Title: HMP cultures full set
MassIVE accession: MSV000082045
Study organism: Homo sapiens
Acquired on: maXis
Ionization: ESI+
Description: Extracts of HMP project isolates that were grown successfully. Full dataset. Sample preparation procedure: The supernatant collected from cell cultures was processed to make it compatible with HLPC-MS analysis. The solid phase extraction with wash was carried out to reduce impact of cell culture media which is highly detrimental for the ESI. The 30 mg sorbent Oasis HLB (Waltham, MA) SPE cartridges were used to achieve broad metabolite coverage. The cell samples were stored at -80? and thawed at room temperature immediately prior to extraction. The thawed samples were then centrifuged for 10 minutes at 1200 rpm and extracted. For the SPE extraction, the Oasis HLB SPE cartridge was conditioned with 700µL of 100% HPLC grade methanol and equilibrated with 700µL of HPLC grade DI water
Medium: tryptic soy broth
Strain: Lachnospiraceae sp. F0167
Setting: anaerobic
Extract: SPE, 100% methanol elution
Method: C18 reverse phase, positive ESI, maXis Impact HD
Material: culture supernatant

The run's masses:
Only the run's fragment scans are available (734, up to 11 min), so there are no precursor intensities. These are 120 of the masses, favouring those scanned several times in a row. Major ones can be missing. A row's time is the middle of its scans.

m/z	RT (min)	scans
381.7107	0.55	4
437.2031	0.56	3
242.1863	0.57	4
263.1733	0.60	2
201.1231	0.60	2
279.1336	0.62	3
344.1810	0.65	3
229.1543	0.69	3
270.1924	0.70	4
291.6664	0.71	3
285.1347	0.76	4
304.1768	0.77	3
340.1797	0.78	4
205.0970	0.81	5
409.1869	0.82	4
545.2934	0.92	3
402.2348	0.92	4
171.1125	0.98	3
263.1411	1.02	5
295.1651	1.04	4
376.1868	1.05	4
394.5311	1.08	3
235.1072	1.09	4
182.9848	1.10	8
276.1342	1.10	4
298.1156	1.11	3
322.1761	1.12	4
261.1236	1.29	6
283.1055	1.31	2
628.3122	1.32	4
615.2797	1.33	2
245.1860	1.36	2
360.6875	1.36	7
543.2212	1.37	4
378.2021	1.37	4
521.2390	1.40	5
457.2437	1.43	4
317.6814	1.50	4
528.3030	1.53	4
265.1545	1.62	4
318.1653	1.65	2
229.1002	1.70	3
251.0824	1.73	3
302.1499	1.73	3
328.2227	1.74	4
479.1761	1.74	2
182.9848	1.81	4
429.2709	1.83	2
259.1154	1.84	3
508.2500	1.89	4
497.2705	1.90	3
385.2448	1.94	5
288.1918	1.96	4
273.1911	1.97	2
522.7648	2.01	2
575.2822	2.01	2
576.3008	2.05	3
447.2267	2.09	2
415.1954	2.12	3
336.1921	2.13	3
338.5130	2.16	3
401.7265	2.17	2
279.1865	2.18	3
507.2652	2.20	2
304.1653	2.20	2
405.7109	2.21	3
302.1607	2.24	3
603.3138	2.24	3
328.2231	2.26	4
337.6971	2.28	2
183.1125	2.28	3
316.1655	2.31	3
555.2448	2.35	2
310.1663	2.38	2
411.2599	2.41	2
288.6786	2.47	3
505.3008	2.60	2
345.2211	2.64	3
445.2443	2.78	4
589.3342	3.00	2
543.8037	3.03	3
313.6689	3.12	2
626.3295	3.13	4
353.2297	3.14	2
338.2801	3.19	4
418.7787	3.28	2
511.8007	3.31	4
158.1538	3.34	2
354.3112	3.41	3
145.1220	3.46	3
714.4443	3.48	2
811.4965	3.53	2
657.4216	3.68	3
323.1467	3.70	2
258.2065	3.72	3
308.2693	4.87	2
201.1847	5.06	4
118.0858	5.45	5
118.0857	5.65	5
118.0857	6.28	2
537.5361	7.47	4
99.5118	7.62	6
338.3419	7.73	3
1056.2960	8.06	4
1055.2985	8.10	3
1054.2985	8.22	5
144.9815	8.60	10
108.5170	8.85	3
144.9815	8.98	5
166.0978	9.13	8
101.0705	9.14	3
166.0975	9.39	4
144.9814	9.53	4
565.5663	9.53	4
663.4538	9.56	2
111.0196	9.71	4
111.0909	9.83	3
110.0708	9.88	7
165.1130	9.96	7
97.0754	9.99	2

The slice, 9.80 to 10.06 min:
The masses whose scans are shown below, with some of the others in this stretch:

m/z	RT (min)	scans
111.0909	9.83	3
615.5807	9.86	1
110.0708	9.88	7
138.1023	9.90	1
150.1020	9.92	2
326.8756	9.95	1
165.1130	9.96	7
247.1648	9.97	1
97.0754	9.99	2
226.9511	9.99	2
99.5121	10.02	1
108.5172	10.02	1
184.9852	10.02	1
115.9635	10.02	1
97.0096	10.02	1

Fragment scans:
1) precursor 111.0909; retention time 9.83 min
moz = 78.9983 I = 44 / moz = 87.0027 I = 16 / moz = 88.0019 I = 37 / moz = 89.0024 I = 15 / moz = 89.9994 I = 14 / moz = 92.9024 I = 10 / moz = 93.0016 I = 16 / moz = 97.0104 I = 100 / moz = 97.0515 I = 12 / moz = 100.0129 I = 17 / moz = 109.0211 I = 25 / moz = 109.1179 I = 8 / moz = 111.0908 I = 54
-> Ion formula probably C6H11N2+. A better scan would help confirm this.

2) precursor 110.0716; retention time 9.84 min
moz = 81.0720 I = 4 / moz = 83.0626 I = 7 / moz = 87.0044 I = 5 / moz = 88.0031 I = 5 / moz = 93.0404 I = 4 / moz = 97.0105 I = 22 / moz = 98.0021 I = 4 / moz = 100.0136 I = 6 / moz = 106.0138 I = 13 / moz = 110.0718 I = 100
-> Ion formula probably C5H8N3+.

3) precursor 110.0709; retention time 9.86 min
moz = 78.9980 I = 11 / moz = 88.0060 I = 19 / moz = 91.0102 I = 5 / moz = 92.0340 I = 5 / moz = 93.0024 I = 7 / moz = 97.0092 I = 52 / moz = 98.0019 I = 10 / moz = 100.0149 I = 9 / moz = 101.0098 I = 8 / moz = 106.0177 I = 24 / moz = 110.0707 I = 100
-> Likely formula C5H7N3 ([M+H]+, ion C5H8N3+).

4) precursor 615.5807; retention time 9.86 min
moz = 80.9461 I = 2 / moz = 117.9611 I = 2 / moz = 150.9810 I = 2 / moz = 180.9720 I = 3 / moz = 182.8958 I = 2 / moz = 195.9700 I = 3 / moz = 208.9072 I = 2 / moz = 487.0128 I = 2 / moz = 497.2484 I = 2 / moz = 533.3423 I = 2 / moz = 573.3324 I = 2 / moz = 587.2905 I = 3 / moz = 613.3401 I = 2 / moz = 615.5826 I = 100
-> The ion is C38H76N2NaO2+. This ion alone may not settle the call.

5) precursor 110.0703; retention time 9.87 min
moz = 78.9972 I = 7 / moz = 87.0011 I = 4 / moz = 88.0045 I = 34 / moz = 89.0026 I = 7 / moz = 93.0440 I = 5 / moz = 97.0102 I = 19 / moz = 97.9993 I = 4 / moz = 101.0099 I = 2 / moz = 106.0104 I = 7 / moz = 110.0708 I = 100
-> The ion is C5H8N3+. A better scan would help confirm this.

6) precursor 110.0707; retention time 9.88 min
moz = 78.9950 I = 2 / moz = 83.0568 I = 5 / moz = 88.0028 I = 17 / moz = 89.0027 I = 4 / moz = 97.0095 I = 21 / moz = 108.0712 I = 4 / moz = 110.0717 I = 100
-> The ion is C5H8N3+. A better scan would help confirm this.

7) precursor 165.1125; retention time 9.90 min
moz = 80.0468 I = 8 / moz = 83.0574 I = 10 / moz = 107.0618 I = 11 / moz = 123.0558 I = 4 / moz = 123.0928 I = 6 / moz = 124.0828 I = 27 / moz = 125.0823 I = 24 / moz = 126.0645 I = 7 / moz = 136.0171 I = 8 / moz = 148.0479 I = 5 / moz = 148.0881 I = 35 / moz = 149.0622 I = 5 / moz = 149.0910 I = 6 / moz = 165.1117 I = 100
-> The ion is C8H13N4+. A better scan would help confirm this.

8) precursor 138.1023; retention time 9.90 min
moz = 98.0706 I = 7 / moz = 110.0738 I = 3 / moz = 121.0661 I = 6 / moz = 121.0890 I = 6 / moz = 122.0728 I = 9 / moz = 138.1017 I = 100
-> Likely formula C7H11N3 ([M+H]+, ion C7H12N3+).

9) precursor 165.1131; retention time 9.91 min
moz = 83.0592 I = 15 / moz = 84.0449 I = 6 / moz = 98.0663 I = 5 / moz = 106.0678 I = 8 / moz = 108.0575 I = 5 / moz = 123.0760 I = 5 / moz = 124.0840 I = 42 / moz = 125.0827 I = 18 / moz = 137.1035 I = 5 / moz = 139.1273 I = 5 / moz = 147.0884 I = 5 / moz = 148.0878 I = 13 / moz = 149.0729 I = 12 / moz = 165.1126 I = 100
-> Ion formula probably C8H13N4+. A better scan would help confirm this.

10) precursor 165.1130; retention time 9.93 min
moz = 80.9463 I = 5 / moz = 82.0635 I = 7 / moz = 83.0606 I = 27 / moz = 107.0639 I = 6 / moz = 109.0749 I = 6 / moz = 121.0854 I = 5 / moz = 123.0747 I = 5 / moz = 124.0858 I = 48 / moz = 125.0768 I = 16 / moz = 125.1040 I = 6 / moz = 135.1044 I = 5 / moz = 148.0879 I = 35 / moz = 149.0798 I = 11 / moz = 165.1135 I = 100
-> The ion is C8H13N4+. A better scan would help confirm this.

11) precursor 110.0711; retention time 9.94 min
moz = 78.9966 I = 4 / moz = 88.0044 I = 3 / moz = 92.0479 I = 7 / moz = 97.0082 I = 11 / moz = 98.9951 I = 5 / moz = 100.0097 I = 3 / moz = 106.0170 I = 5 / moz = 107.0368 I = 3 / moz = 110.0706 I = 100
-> Likely formula C5H7N3 ([M+H]+, ion C5H8N3+).

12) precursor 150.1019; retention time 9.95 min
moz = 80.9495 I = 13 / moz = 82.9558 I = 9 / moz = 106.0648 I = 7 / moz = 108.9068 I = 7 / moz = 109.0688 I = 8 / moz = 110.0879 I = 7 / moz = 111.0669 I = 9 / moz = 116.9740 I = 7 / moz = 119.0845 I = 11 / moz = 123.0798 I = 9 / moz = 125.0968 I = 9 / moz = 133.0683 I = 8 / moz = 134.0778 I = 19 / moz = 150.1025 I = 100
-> Ion formula probably C8H12N3+. A better scan would help confirm this.

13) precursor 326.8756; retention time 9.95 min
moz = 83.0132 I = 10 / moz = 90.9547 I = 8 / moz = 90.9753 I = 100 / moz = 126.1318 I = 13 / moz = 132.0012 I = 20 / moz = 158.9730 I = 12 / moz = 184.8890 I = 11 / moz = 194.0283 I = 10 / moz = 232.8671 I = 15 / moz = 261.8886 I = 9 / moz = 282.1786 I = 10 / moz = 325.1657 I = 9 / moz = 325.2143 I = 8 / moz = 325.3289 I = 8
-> Reads as salt cluster ion (C2H4O4Cl2F3Na3K+). A better scan would help confirm this.

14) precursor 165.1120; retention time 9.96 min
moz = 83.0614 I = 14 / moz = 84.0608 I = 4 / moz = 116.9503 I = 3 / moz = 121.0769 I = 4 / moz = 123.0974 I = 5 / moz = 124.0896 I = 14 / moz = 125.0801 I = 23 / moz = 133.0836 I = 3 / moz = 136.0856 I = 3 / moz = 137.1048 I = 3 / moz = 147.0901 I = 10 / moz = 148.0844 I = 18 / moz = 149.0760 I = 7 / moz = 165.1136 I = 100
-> The ion is C8H13N4+. A better scan would help confirm this.

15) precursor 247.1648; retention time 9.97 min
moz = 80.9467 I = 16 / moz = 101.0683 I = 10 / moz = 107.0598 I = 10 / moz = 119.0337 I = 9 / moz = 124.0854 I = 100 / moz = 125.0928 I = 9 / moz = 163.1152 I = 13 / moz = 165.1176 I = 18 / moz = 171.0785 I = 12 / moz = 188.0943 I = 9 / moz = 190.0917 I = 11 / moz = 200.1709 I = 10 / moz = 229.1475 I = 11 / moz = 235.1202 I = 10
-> The ion is C12H19N6+. A better scan would help confirm this.
Fragment ions:
- m/z 171.0785 C10H9N3+•
- m/z 124.0854 C6H10N3+
- m/z 119.0337 C5H3N4+
- m/z 107.0598 C6H7N2+

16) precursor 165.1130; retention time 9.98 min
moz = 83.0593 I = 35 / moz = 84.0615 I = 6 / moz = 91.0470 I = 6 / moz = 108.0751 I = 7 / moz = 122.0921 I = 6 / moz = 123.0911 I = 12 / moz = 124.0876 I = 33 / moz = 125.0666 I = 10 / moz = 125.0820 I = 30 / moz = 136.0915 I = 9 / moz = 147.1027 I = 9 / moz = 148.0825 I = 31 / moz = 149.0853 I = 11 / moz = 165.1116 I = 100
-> Ion formula probably C8H13N4+. A better scan would help confirm this.
Fragment ions:
- m/z 165.1116 C8H13N4+ (precursor)
- m/z 125.0820 C5H9N4+ loss of C3H4
- m/z 124.0876 C6H10N3+ loss of C2H3N
- m/z 123.0911 C7H11N2+ loss of CH2N2
- m/z 83.0593 C4H7N2+ loss of C4H6N2

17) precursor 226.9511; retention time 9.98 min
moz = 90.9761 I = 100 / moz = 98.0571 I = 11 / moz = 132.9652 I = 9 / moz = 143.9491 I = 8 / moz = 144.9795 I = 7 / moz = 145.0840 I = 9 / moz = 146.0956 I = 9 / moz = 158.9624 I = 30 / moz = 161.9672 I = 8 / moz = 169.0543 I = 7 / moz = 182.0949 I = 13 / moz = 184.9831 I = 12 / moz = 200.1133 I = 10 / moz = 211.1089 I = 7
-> Likely salt cluster ion.

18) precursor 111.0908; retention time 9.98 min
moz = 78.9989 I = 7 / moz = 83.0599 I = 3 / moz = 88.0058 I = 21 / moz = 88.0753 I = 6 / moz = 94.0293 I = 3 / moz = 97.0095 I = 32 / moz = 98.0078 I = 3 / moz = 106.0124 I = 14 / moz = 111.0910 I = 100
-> Ion formula probably C6H11N2+. A better scan would help confirm this.

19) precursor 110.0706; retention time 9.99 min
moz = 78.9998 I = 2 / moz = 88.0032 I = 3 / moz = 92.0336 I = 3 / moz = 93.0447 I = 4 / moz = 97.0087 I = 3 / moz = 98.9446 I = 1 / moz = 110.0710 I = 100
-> Tentatively 3,4-diaminopyridine, N=c1cc[nH]cc1N (C5H7N3, [M+H]+).

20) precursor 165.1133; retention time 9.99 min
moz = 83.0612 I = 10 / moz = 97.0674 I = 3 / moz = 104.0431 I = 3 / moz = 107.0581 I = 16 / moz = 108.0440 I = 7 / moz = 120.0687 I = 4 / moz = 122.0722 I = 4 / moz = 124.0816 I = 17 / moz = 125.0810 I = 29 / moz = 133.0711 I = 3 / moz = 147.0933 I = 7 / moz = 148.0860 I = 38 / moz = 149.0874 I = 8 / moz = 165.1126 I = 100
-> Likely formula C8H12N4 ([M+H]+, ion C8H13N4+). A better scan would help confirm this.
Fragment ions:
- m/z 165.1126 C8H13N4+ (precursor)
- m/z 148.0860 C8H10N3+ loss of NH3
- m/z 125.0810 C5H9N4+ loss of C3H4
- m/z 122.0722 C6H8N3+ loss of C2H5N
- m/z 120.0687 C7H8N2+•
- m/z 108.0440 C4H4N4+•
- m/z 83.0612 C4H7N2+ loss of C4H6N2

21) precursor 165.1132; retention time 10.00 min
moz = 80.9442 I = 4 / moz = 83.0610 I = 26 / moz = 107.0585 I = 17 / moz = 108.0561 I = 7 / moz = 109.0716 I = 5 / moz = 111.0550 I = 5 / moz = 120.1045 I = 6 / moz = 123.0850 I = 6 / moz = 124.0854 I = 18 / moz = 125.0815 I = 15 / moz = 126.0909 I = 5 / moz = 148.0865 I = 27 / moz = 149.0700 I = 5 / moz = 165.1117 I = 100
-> Ion formula probably C8H13N4+.
Fragment ions:
- m/z 165.1117 C8H13N4+ (precursor)
- m/z 148.0865 C8H10N3+ loss of NH3
- m/z 125.0815 C5H9N4+ loss of C3H4
- m/z 124.0854 C6H10N3+ loss of C2H3N
- m/z 108.0561 C5H6N3+ loss of C3H7N
- m/z 83.0610 C4H7N2+ loss of C4H6N2

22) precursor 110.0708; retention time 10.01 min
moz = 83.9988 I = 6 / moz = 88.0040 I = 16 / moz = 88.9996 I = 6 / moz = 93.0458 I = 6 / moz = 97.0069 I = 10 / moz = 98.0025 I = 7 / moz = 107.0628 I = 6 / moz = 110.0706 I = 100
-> Likely formula C5H7N3 ([M+H]+, ion C5H8N3+).

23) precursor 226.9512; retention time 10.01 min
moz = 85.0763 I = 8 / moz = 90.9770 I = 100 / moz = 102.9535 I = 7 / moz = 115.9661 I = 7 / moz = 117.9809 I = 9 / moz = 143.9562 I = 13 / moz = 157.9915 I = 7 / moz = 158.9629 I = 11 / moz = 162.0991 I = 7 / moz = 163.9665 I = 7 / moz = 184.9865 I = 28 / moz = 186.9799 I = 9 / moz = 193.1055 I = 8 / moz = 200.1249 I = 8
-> Likely salt cluster ion. A better scan would help confirm this.

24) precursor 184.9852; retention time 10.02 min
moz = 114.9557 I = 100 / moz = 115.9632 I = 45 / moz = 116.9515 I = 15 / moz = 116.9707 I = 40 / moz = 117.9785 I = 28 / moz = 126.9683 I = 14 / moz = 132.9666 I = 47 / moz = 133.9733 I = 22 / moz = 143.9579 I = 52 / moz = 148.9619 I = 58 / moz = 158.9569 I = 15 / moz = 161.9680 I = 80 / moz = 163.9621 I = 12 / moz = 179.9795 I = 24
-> Likely inorganic or metal-containing ion.

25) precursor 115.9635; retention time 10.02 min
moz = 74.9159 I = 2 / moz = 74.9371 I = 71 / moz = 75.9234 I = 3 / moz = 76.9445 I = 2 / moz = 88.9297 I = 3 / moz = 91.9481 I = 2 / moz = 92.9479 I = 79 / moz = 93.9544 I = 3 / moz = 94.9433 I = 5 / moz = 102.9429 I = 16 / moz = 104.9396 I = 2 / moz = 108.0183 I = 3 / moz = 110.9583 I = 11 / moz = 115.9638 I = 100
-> Likely inorganic or metal-containing ion.

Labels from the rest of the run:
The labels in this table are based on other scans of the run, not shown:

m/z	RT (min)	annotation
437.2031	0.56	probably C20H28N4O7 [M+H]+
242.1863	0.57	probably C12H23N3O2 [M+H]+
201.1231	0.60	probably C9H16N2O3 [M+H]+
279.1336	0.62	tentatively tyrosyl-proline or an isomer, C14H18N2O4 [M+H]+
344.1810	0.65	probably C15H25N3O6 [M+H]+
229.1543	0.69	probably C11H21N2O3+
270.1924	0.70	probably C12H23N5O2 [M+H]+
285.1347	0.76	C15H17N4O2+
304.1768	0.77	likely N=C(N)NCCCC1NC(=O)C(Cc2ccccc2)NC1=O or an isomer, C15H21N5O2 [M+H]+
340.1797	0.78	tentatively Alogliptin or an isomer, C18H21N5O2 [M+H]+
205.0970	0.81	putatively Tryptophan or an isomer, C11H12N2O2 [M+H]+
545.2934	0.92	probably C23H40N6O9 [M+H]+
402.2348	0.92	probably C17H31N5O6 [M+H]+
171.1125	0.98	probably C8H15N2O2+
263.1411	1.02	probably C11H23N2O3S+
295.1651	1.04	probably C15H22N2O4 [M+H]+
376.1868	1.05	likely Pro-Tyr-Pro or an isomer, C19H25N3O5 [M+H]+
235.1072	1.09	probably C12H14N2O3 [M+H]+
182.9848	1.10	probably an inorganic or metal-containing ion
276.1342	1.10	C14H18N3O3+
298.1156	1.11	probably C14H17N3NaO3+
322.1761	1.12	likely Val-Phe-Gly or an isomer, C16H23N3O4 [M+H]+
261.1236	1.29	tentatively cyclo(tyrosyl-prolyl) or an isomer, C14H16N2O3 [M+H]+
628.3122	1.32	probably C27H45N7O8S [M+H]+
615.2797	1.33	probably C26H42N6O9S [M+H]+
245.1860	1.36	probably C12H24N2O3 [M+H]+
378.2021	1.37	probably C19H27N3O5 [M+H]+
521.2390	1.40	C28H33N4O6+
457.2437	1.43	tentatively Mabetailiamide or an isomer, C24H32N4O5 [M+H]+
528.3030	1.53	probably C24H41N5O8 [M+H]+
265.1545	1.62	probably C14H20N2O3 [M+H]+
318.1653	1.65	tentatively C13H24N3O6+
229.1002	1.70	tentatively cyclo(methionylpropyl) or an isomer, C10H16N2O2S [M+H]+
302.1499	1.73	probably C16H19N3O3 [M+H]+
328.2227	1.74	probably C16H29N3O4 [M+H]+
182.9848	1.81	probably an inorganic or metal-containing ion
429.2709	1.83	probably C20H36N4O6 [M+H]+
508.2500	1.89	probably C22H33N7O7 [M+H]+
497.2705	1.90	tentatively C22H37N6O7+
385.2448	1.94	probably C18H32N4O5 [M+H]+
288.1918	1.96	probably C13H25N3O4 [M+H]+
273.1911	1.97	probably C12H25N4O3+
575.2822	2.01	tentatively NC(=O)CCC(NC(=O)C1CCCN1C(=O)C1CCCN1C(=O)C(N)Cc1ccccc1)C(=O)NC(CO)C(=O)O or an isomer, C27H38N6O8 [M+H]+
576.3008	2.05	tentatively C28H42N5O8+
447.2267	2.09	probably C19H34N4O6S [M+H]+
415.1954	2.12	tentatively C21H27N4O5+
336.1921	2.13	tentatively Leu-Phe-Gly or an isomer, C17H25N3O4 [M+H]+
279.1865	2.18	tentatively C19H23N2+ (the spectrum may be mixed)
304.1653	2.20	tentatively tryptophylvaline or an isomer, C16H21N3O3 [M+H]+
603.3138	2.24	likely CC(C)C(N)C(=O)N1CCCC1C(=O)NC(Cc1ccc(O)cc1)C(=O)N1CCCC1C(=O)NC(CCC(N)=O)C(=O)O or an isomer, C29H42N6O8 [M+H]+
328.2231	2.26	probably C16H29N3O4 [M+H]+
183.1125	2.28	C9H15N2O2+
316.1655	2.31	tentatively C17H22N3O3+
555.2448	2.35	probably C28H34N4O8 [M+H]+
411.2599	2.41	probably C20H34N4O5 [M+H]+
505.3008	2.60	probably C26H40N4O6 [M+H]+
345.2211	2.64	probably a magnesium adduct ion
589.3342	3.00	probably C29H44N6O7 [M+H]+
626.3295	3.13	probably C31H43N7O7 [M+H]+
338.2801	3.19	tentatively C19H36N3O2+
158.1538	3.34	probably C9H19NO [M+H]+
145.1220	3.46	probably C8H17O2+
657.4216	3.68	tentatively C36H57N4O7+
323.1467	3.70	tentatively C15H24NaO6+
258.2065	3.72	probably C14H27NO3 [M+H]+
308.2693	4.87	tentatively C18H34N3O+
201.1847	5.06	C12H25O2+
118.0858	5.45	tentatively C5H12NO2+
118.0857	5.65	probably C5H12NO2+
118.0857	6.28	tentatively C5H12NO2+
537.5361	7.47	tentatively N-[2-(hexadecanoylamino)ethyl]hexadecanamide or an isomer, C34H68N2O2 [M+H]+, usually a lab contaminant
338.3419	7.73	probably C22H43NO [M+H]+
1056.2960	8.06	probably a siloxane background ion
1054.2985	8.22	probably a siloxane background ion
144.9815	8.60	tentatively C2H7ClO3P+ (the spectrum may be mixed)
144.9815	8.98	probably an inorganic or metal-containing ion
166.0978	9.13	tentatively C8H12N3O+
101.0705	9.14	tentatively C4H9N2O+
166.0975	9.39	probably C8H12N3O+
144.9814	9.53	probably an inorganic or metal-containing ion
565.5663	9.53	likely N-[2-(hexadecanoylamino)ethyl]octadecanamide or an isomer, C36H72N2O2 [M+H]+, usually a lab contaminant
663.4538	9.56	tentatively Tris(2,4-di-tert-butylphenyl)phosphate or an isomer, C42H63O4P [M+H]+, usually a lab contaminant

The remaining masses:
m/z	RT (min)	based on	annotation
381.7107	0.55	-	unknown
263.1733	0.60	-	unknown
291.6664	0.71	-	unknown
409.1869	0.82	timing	probably [2M+H]+ of the molecule that gives 205.0970 (putatively Tryptophan or an isomer)
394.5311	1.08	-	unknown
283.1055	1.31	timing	probably [M+Na]+ of the molecule that gives 261.1236 (tentatively cyclo(tyrosyl-prolyl) or an isomer)
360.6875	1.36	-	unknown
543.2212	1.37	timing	probably [2M+Na]+ of the molecule that gives 261.1236 (tentatively cyclo(tyrosyl-prolyl) or an isomer)
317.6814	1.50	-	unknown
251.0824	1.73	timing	probably [M+Na]+ of the molecule that gives 229.1002 (tentatively cyclo(methionylpropyl) or an isomer)
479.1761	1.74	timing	probably [2M+Na]+ of the molecule that gives 229.1002 (tentatively cyclo(methionylpropyl) or an isomer)
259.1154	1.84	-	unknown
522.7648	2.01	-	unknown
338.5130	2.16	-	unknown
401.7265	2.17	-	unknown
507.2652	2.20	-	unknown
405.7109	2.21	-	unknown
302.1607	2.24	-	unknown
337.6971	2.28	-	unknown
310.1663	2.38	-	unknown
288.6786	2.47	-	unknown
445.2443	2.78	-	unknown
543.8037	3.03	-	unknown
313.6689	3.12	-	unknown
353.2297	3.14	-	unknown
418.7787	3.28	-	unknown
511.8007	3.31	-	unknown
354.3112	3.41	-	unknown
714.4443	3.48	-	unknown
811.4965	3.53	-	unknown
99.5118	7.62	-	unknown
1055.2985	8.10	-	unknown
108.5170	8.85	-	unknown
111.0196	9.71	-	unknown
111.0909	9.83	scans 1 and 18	tentatively C6H11N2+
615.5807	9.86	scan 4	probably C38H76N2NaO2+
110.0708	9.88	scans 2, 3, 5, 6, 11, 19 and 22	tentatively 3,4-diaminopyridine, C5H7N3 [M+H]+
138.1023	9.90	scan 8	probably C7H11N3 [M+H]+
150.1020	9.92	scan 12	tentatively C8H12N3+
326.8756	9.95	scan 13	probably a salt cluster ion
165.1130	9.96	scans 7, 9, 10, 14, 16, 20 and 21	probably C8H12N4 [M+H]+
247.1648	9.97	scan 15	probably C12H19N6+
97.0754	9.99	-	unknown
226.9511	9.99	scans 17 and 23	probably a salt cluster ion
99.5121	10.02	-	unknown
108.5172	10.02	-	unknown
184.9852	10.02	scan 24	probably an inorganic or metal-containing ion
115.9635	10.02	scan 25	probably an inorganic or metal-containing ion
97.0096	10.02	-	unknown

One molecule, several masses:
- At 0.81 min, 2 masses probably come from one molecule, putatively Tryptophan or an isomer (C11H12N2O2): 205.0970 [M+H]+ and 409.1869 [2M+H]+.
- At 1.29 min, 3 masses probably come from one molecule, tentatively cyclo(tyrosyl-prolyl) or an isomer (C14H16N2O3): 261.1236 [M+H]+, 283.1055 [M+Na]+ and 543.2212 [2M+Na]+.
- At 1.70 min, 3 masses probably come from one molecule, tentatively cyclo(methionylpropyl) or an isomer (C10H16N2O2S): 229.1002 [M+H]+, 251.0824 [M+Na]+ and 479.1761 [2M+Na]+.